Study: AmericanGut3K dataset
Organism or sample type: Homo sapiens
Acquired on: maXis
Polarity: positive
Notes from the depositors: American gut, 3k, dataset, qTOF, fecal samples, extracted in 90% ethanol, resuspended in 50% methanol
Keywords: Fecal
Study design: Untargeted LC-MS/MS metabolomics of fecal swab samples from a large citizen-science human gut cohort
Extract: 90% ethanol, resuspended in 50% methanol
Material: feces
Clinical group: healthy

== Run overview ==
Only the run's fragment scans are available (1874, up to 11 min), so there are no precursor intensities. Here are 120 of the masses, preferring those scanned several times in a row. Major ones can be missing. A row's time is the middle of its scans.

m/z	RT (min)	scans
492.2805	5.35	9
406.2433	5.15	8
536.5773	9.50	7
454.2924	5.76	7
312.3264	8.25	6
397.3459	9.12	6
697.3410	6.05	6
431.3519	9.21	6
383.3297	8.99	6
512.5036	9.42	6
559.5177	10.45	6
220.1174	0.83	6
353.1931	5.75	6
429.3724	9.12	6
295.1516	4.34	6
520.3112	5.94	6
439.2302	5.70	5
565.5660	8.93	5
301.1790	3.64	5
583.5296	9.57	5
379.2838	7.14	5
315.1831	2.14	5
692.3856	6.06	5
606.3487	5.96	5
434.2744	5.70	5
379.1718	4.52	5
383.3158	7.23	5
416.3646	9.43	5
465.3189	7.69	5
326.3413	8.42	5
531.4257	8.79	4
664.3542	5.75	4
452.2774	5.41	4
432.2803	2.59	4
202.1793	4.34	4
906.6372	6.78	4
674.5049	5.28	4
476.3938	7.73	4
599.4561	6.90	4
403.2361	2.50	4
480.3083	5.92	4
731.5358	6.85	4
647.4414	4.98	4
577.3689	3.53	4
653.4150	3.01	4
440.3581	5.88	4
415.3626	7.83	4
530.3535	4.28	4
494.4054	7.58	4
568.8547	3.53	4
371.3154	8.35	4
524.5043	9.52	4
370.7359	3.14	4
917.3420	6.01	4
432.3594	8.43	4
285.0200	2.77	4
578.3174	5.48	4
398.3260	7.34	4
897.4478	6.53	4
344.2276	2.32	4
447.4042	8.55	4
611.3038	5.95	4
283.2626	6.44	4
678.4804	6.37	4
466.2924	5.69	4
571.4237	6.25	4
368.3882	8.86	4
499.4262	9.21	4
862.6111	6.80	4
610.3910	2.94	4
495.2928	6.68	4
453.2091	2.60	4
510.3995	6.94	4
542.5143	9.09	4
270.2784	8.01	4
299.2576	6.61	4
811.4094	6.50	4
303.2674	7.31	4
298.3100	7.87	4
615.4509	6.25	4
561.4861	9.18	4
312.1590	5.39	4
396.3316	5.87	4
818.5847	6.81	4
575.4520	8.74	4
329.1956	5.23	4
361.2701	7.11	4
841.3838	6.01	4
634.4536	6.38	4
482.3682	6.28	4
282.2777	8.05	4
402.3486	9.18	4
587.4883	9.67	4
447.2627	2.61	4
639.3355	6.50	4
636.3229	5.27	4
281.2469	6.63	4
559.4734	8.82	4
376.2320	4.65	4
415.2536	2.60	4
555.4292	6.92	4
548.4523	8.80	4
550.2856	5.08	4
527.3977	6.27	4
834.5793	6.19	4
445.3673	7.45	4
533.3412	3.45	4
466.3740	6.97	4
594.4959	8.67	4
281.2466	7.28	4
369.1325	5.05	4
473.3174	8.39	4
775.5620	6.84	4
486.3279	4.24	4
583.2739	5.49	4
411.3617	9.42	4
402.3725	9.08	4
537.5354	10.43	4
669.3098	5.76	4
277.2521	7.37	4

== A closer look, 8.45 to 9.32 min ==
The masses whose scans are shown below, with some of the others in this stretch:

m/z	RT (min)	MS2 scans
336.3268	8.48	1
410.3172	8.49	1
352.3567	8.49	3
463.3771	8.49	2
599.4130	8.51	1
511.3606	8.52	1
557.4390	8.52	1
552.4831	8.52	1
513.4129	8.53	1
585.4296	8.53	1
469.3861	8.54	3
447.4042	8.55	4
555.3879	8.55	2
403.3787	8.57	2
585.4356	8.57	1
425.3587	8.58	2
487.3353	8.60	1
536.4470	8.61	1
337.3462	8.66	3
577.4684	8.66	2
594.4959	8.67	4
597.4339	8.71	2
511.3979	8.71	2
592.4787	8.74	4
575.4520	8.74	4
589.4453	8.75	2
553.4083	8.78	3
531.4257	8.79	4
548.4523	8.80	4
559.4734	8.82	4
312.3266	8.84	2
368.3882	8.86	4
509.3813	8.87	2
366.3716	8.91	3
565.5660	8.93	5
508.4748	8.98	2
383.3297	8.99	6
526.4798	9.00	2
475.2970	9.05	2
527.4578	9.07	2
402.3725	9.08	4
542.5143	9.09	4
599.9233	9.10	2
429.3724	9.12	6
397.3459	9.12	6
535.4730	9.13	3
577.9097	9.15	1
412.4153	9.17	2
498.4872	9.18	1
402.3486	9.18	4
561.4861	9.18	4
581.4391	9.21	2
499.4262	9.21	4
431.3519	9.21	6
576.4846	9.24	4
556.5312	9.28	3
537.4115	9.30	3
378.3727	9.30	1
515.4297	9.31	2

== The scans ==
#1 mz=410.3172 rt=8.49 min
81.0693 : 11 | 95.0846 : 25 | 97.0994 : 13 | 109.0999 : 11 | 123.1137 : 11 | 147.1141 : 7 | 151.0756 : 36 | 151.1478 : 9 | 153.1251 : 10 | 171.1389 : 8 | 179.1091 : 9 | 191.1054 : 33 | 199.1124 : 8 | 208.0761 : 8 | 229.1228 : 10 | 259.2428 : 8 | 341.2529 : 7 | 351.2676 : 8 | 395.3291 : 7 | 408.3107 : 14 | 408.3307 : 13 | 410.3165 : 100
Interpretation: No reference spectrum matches. No formula scored well. By mass alone: 151.1478 C11H19+, 95.0846 C7H11+, 81.0693 C6H9+.

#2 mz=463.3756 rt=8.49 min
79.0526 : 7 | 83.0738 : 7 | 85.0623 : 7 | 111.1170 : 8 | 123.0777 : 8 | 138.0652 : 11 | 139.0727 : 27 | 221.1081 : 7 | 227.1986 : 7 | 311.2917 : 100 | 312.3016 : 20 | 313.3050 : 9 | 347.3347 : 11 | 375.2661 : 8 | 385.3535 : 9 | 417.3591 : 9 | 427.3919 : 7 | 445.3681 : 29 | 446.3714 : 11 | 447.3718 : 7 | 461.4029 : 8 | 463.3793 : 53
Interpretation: Tentative composition C29H51O4+. This scan alone may not settle the call.

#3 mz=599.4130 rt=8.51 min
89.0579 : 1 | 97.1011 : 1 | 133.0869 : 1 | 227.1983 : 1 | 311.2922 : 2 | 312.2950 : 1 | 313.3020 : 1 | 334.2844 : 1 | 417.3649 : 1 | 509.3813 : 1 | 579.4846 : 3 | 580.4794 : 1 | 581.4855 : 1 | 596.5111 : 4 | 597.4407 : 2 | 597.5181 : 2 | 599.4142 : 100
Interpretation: Tentative composition C33H59O9+. This scan alone may not settle the call.

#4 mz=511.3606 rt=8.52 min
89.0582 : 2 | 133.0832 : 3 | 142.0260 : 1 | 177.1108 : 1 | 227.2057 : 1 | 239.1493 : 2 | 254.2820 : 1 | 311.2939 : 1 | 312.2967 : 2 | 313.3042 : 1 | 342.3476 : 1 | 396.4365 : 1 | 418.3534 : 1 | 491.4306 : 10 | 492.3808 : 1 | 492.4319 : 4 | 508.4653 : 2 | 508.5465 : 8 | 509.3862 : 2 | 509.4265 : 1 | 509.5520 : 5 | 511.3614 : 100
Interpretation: Tentative composition C27H52NaO7+. This ion alone may not settle the call.

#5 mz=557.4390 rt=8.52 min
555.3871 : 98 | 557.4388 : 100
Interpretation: Tentative composition C30H62NaO7+. This ion alone may not settle the call.

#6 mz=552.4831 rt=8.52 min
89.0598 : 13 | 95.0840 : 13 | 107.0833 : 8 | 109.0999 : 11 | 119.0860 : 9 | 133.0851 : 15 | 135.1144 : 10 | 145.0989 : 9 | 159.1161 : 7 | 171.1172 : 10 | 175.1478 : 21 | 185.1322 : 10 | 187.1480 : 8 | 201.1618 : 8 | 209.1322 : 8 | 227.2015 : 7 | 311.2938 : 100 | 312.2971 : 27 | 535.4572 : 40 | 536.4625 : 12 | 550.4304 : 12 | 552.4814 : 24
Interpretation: Tentative composition C30H66NO7+. This scan alone may not settle the call.

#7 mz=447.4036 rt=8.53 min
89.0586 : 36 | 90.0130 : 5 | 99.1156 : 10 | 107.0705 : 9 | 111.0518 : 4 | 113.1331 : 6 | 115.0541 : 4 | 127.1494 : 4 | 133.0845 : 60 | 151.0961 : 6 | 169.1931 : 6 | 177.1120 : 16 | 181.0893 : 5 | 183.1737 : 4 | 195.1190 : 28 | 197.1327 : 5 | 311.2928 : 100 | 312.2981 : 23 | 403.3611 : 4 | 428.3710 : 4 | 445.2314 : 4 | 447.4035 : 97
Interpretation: Tentative composition C26H55O5+. This scan alone may not settle the call.

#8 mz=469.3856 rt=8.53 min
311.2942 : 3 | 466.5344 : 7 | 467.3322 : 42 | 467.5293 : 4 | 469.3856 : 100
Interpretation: Tentative composition C26H54NaO5+. This ion alone may not settle the call.

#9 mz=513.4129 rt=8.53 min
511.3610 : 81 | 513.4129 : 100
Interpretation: Tentative composition C28H58NaO6+. This ion alone may not settle the call.

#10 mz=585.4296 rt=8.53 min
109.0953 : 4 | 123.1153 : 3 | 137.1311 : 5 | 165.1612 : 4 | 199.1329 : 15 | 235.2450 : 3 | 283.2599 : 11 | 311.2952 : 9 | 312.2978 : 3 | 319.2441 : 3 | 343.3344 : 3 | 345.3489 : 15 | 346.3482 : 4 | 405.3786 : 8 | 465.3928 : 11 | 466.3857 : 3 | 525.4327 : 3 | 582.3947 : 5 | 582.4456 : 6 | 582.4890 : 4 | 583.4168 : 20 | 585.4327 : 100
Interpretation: Tentative composition C40H57O3+. This scan alone may not settle the call.

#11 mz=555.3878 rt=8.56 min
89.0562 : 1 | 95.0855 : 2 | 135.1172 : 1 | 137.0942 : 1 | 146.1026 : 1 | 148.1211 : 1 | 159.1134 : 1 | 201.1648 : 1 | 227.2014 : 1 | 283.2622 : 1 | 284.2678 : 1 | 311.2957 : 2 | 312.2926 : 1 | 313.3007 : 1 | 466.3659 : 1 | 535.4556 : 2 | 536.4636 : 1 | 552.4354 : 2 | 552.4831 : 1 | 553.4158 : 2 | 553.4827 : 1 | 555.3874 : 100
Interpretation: Tentative composition C29H56NaO8+. This ion alone may not settle the call.

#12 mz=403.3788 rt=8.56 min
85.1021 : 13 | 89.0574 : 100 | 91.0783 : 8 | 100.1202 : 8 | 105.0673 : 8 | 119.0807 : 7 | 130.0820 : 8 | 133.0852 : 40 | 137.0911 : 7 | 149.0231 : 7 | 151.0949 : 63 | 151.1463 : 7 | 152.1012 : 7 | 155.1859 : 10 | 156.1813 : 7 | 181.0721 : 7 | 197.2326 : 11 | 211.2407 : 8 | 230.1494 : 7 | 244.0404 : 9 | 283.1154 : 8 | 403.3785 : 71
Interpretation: Likely formula C24H50O4 ([M+H]+, ion C24H51O4+). Much of the strong signal is not assigned to this ion.

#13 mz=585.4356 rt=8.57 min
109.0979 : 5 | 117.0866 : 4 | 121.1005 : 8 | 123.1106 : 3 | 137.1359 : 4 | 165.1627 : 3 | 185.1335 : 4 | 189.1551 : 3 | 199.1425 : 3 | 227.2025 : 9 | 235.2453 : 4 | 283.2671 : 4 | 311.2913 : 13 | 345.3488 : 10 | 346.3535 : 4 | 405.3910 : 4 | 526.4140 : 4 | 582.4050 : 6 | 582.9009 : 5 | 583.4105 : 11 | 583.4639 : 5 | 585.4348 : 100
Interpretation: Tentative composition C33H61O8+. This scan alone may not settle the call.

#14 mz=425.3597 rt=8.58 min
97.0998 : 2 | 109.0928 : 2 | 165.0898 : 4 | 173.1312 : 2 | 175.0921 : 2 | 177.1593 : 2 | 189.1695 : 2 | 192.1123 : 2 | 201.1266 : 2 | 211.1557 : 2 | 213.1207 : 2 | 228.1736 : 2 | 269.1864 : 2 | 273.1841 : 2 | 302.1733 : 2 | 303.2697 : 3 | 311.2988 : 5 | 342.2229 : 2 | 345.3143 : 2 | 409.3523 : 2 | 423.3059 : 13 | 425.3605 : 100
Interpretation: Comes out with scan 12, and together they fit one molecule, C24H50O4, as [M+H]+ there and [M+Na]+ here. Going by this scan only: Tentative composition C26H49O4+. This scan alone may not settle the call.

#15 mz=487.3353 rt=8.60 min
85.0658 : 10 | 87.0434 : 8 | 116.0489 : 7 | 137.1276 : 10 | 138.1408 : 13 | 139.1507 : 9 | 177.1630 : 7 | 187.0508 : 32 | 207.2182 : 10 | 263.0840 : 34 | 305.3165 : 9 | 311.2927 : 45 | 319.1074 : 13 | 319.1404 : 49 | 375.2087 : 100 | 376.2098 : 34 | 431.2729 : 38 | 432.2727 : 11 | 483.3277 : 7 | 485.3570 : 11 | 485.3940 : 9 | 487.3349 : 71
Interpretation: The ion is C30H48O3P+. This scan alone may not settle the call.

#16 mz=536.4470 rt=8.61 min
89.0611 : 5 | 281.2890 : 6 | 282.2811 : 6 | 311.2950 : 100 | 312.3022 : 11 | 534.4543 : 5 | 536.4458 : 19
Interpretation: Tentative composition C36H58NO2+. Estimated probability 0.60.
Peak formulas, by exact mass: 311.2950 = C20H39O2+; 536.4458 = C36H58NO2+ (precursor)

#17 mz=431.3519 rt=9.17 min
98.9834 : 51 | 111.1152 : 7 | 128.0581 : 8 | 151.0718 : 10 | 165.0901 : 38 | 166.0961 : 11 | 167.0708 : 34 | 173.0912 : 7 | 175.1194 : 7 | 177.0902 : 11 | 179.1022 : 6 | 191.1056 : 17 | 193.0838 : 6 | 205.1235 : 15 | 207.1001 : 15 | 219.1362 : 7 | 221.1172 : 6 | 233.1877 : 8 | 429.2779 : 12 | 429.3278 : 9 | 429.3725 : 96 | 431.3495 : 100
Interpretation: The ion is C28H47O3+. This scan alone may not settle the call.

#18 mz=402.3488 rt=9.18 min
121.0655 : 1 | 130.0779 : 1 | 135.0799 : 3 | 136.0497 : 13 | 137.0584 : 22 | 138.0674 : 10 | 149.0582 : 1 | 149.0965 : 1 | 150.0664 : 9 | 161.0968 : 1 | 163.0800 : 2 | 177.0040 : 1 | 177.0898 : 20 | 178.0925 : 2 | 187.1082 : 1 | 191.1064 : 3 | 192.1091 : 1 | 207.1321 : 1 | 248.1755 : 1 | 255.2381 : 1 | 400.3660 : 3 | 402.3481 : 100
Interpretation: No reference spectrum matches. No formula scored well. By mass alone: 149.0965 C10H13O+, 121.0655 C8H9O+.

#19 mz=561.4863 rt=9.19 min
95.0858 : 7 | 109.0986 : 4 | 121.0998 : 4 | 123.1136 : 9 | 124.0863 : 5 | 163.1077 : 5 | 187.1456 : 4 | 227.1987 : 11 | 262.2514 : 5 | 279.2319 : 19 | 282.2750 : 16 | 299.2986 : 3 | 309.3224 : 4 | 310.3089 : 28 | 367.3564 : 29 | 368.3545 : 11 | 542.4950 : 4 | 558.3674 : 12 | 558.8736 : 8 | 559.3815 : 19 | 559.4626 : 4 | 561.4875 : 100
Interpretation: Tentative composition C36H65O4+. This scan alone may not settle the call.

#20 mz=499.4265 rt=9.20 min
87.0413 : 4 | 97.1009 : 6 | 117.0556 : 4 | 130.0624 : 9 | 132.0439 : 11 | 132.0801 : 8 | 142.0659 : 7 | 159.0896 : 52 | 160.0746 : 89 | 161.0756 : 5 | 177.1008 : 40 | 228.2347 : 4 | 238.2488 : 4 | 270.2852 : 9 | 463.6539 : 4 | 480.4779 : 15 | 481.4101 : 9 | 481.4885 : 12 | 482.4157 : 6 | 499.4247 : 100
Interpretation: [M+H]+ of C32H54N2O2; a weak lead is N-behenoyl-5-hydroxytryptamide, CCCCCCCCCCCCCCCCCCCCCC(=O)NCCc1c[nH]c2ccc(O)cc12 or something close to it. This scan alone may not settle the call. Estimated probability 0.69.
Ranked candidates for C32H54N2O2 [M+H]+: N-behenoyl-5-hydroxytryptamide, CCCCCCCCCCCCCCCCCCCCCC(=O)NCCc1c[nH]c2ccc(O)cc12: 0.46; N-[2-(1-hydroxyindol-3-yl)ethyl]docosanamide, CCCCCCCCCCCCCCCCCCCCCC(=O)NCCc1cn(O)c2ccccc12: 0.03; something else: 0.51
Peak formulas, by exact mass: 97.1009 = C7H13+; 132.0439 = C8H6NO+; 132.0801 = C9H10N+; 160.0746 = C10H10NO+; 499.4247 = C32H55N2O2+ (precursor)

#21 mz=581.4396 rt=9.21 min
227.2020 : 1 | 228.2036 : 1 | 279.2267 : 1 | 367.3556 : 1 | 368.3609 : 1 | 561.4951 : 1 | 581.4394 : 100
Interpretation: Tentative composition C32H62NaO7+. This ion alone may not settle the call.

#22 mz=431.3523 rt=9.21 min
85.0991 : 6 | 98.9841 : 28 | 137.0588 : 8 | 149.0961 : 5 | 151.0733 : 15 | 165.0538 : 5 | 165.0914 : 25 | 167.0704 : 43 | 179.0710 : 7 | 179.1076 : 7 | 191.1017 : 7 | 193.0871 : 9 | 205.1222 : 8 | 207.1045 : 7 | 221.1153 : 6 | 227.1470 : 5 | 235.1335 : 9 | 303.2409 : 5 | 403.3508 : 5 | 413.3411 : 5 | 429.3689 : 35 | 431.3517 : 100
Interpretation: Tentative composition C28H47O3+. This scan alone may not settle the call.

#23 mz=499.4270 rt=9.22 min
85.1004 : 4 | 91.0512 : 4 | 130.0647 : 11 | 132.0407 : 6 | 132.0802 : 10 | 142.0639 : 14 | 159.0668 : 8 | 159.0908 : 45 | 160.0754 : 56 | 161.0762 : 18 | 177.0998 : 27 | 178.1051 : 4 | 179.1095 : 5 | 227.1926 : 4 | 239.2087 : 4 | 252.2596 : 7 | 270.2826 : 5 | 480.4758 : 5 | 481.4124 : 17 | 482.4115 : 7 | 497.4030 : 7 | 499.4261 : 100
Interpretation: Likely N-behenoyl-5-hydroxytryptamide, CCCCCCCCCCCCCCCCCCCCCC(=O)NCCc1c[nH]c2ccc(O)cc12 or a close isomer (C32H54N2O2, [M+H]+). Estimated probability 0.72.
Peak formulas, by exact mass: 85.1004 = C6H13+; 130.0647 = C9H8N+; 132.0802 = C9H10N+; 142.0639 = C10H8N+; 159.0668 = C10H9NO+•; 159.0908 = C10H11N2+; 160.0754 = C10H10NO+; 481.4124 = C32H53N2O+ loss of H2O; 499.4261 = C32H55N2O2+ (precursor)

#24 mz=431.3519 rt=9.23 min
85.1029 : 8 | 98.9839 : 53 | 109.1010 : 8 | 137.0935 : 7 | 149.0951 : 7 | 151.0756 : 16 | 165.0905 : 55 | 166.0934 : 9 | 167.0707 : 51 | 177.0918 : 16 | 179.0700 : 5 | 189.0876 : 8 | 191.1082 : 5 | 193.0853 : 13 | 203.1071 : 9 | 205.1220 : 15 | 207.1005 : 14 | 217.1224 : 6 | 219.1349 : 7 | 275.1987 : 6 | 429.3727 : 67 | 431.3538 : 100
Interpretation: The ion is C28H47O3+. This scan alone may not settle the call. Estimated probability 0.94.
Peak formulas, by exact mass: 109.1010 = C8H13+; 149.0951 = C10H13O+; 151.0756 = C9H11O2+; 165.0905 = C10H13O2+; 167.0707 = C9H11O3+; 177.0918 = C11H13O2+; 179.0700 = C10H11O3+; 193.0853 = C11H13O3+; 203.1071 = C13H15O2+; 205.1220 = C13H17O2+; 207.1005 = C12H15O3+; 217.1224 = C14H17O2+; 275.1987 = C18H27O2+; 431.3538 = C28H47O3+ (precursor)

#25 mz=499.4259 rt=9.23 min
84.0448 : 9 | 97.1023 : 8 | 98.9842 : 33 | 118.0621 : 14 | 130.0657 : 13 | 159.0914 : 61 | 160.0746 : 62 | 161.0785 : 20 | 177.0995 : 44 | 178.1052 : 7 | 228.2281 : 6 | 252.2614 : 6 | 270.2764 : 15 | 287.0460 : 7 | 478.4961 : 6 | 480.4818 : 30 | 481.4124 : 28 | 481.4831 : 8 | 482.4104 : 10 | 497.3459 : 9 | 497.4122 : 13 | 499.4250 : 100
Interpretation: Likely N-behenoyl-5-hydroxytryptamide, CCCCCCCCCCCCCCCCCCCCCC(=O)NCCc1c[nH]c2ccc(O)cc12 or a close isomer (C32H54N2O2, [M+H]+).

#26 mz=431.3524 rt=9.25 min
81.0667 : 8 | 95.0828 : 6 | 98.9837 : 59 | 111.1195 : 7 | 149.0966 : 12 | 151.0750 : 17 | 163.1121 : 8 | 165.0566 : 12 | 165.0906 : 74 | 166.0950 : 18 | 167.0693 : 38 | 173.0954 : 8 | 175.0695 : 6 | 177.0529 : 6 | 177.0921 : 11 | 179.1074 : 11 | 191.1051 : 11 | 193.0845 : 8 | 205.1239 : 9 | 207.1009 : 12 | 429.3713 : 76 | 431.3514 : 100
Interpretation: The ion is C28H47O3+. This scan alone may not settle the call. Estimated probability 0.93.
Peak formulas, by exact mass: 149.0966 = C10H13O+; 151.0750 = C9H11O2+; 163.1121 = C11H15O+; 165.0906 = C10H13O2+; 167.0693 = C9H11O3+; 173.0954 = C12H13O+; 179.1074 = C11H15O2+; 191.1051 = C12H15O2+; 193.0845 = C11H13O3+; 207.1009 = C12H15O3+; 431.3514 = C28H47O3+ (precursor)

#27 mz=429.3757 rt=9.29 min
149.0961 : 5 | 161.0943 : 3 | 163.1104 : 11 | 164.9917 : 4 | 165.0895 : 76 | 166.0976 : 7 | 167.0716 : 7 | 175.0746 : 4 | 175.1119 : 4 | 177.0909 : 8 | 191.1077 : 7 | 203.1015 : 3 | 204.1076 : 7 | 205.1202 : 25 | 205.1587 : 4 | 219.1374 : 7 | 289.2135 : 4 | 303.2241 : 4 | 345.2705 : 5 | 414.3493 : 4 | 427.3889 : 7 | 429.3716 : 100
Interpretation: The ion is C29H49O2+. This scan alone may not settle the call.

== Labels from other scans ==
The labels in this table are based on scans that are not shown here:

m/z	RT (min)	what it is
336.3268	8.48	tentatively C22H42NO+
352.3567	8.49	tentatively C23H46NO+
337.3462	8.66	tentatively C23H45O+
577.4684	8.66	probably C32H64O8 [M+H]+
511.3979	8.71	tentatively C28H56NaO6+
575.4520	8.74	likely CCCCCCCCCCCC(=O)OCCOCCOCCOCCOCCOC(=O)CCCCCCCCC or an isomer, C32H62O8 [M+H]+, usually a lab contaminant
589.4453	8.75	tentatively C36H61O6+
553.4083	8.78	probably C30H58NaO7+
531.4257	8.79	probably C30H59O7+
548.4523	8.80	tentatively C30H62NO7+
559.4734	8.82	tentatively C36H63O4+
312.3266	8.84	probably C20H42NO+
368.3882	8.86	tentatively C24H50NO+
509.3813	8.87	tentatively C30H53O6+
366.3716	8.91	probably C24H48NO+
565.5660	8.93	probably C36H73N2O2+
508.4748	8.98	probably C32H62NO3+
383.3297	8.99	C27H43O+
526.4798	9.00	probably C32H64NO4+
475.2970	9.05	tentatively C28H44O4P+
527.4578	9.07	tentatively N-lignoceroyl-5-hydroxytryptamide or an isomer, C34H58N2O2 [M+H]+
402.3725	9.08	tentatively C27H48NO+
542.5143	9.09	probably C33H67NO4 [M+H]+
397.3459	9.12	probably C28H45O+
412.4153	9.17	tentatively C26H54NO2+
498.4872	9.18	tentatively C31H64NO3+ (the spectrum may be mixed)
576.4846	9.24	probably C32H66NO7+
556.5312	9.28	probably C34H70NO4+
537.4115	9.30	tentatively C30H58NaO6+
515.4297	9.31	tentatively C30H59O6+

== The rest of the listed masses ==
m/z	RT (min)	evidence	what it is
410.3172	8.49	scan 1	unlabelled
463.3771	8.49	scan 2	tentatively C29H51O4+
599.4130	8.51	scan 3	tentatively C33H59O9+
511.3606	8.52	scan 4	tentatively C27H52NaO7+
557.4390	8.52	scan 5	tentatively C30H62NaO7+
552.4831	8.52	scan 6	tentatively C30H66NO7+
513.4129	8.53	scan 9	tentatively C28H58NaO6+
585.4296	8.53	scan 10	tentatively C40H57O3+
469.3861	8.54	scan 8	tentatively C26H54NaO5+
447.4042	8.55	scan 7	tentatively C26H55O5+
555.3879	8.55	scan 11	tentatively C29H56NaO8+
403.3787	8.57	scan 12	probably C24H50O4 [M+H]+ (the spectrum may be mixed)
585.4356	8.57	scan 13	tentatively C33H61O8+
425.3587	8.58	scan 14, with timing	tentatively C26H49O4+, though it may just be [M+Na]+ of the molecule that gives 403.3787 (C24H50O4)
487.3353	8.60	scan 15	probably C30H48O3P+
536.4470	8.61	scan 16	tentatively C36H58NO2+
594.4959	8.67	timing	probably [M+NH4]+ of the molecule that gives 577.4684 (C32H64O8)
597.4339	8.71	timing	probably [M+Na]+ of the molecule that gives 575.4520 (C32H62O8), usually a lab contaminant
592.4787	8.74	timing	probably [M+NH4]+ of the molecule that gives 575.4520 (C32H62O8), usually a lab contaminant
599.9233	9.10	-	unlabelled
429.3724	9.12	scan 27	probably C29H49O2+
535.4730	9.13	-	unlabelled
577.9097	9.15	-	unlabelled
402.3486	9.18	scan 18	unlabelled
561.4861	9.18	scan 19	tentatively C36H65O4+
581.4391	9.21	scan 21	tentatively C32H62NaO7+
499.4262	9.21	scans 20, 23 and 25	likely N-behenoyl-5-hydroxytryptamide or an isomer, C32H54N2O2 [M+H]+
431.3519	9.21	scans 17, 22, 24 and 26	probably C28H47O3+
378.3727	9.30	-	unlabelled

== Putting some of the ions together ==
- At 8.66 min, 2 masses probably come from one molecule, C32H64O8: 577.4684 [M+H]+ and 594.4959 [M+NH4]+.
- At 8.74 min, 3 masses probably come from one molecule, likely CCCCCCCCCCCC(=O)OCCOCCOCCOCCOCCOC(=O)CCCCCCCCC or an isomer (C32H62O8), usually a lab contaminant: 575.4520 [M+H]+, 597.4339 [M+Na]+ and 592.4787 [M+NH4]+.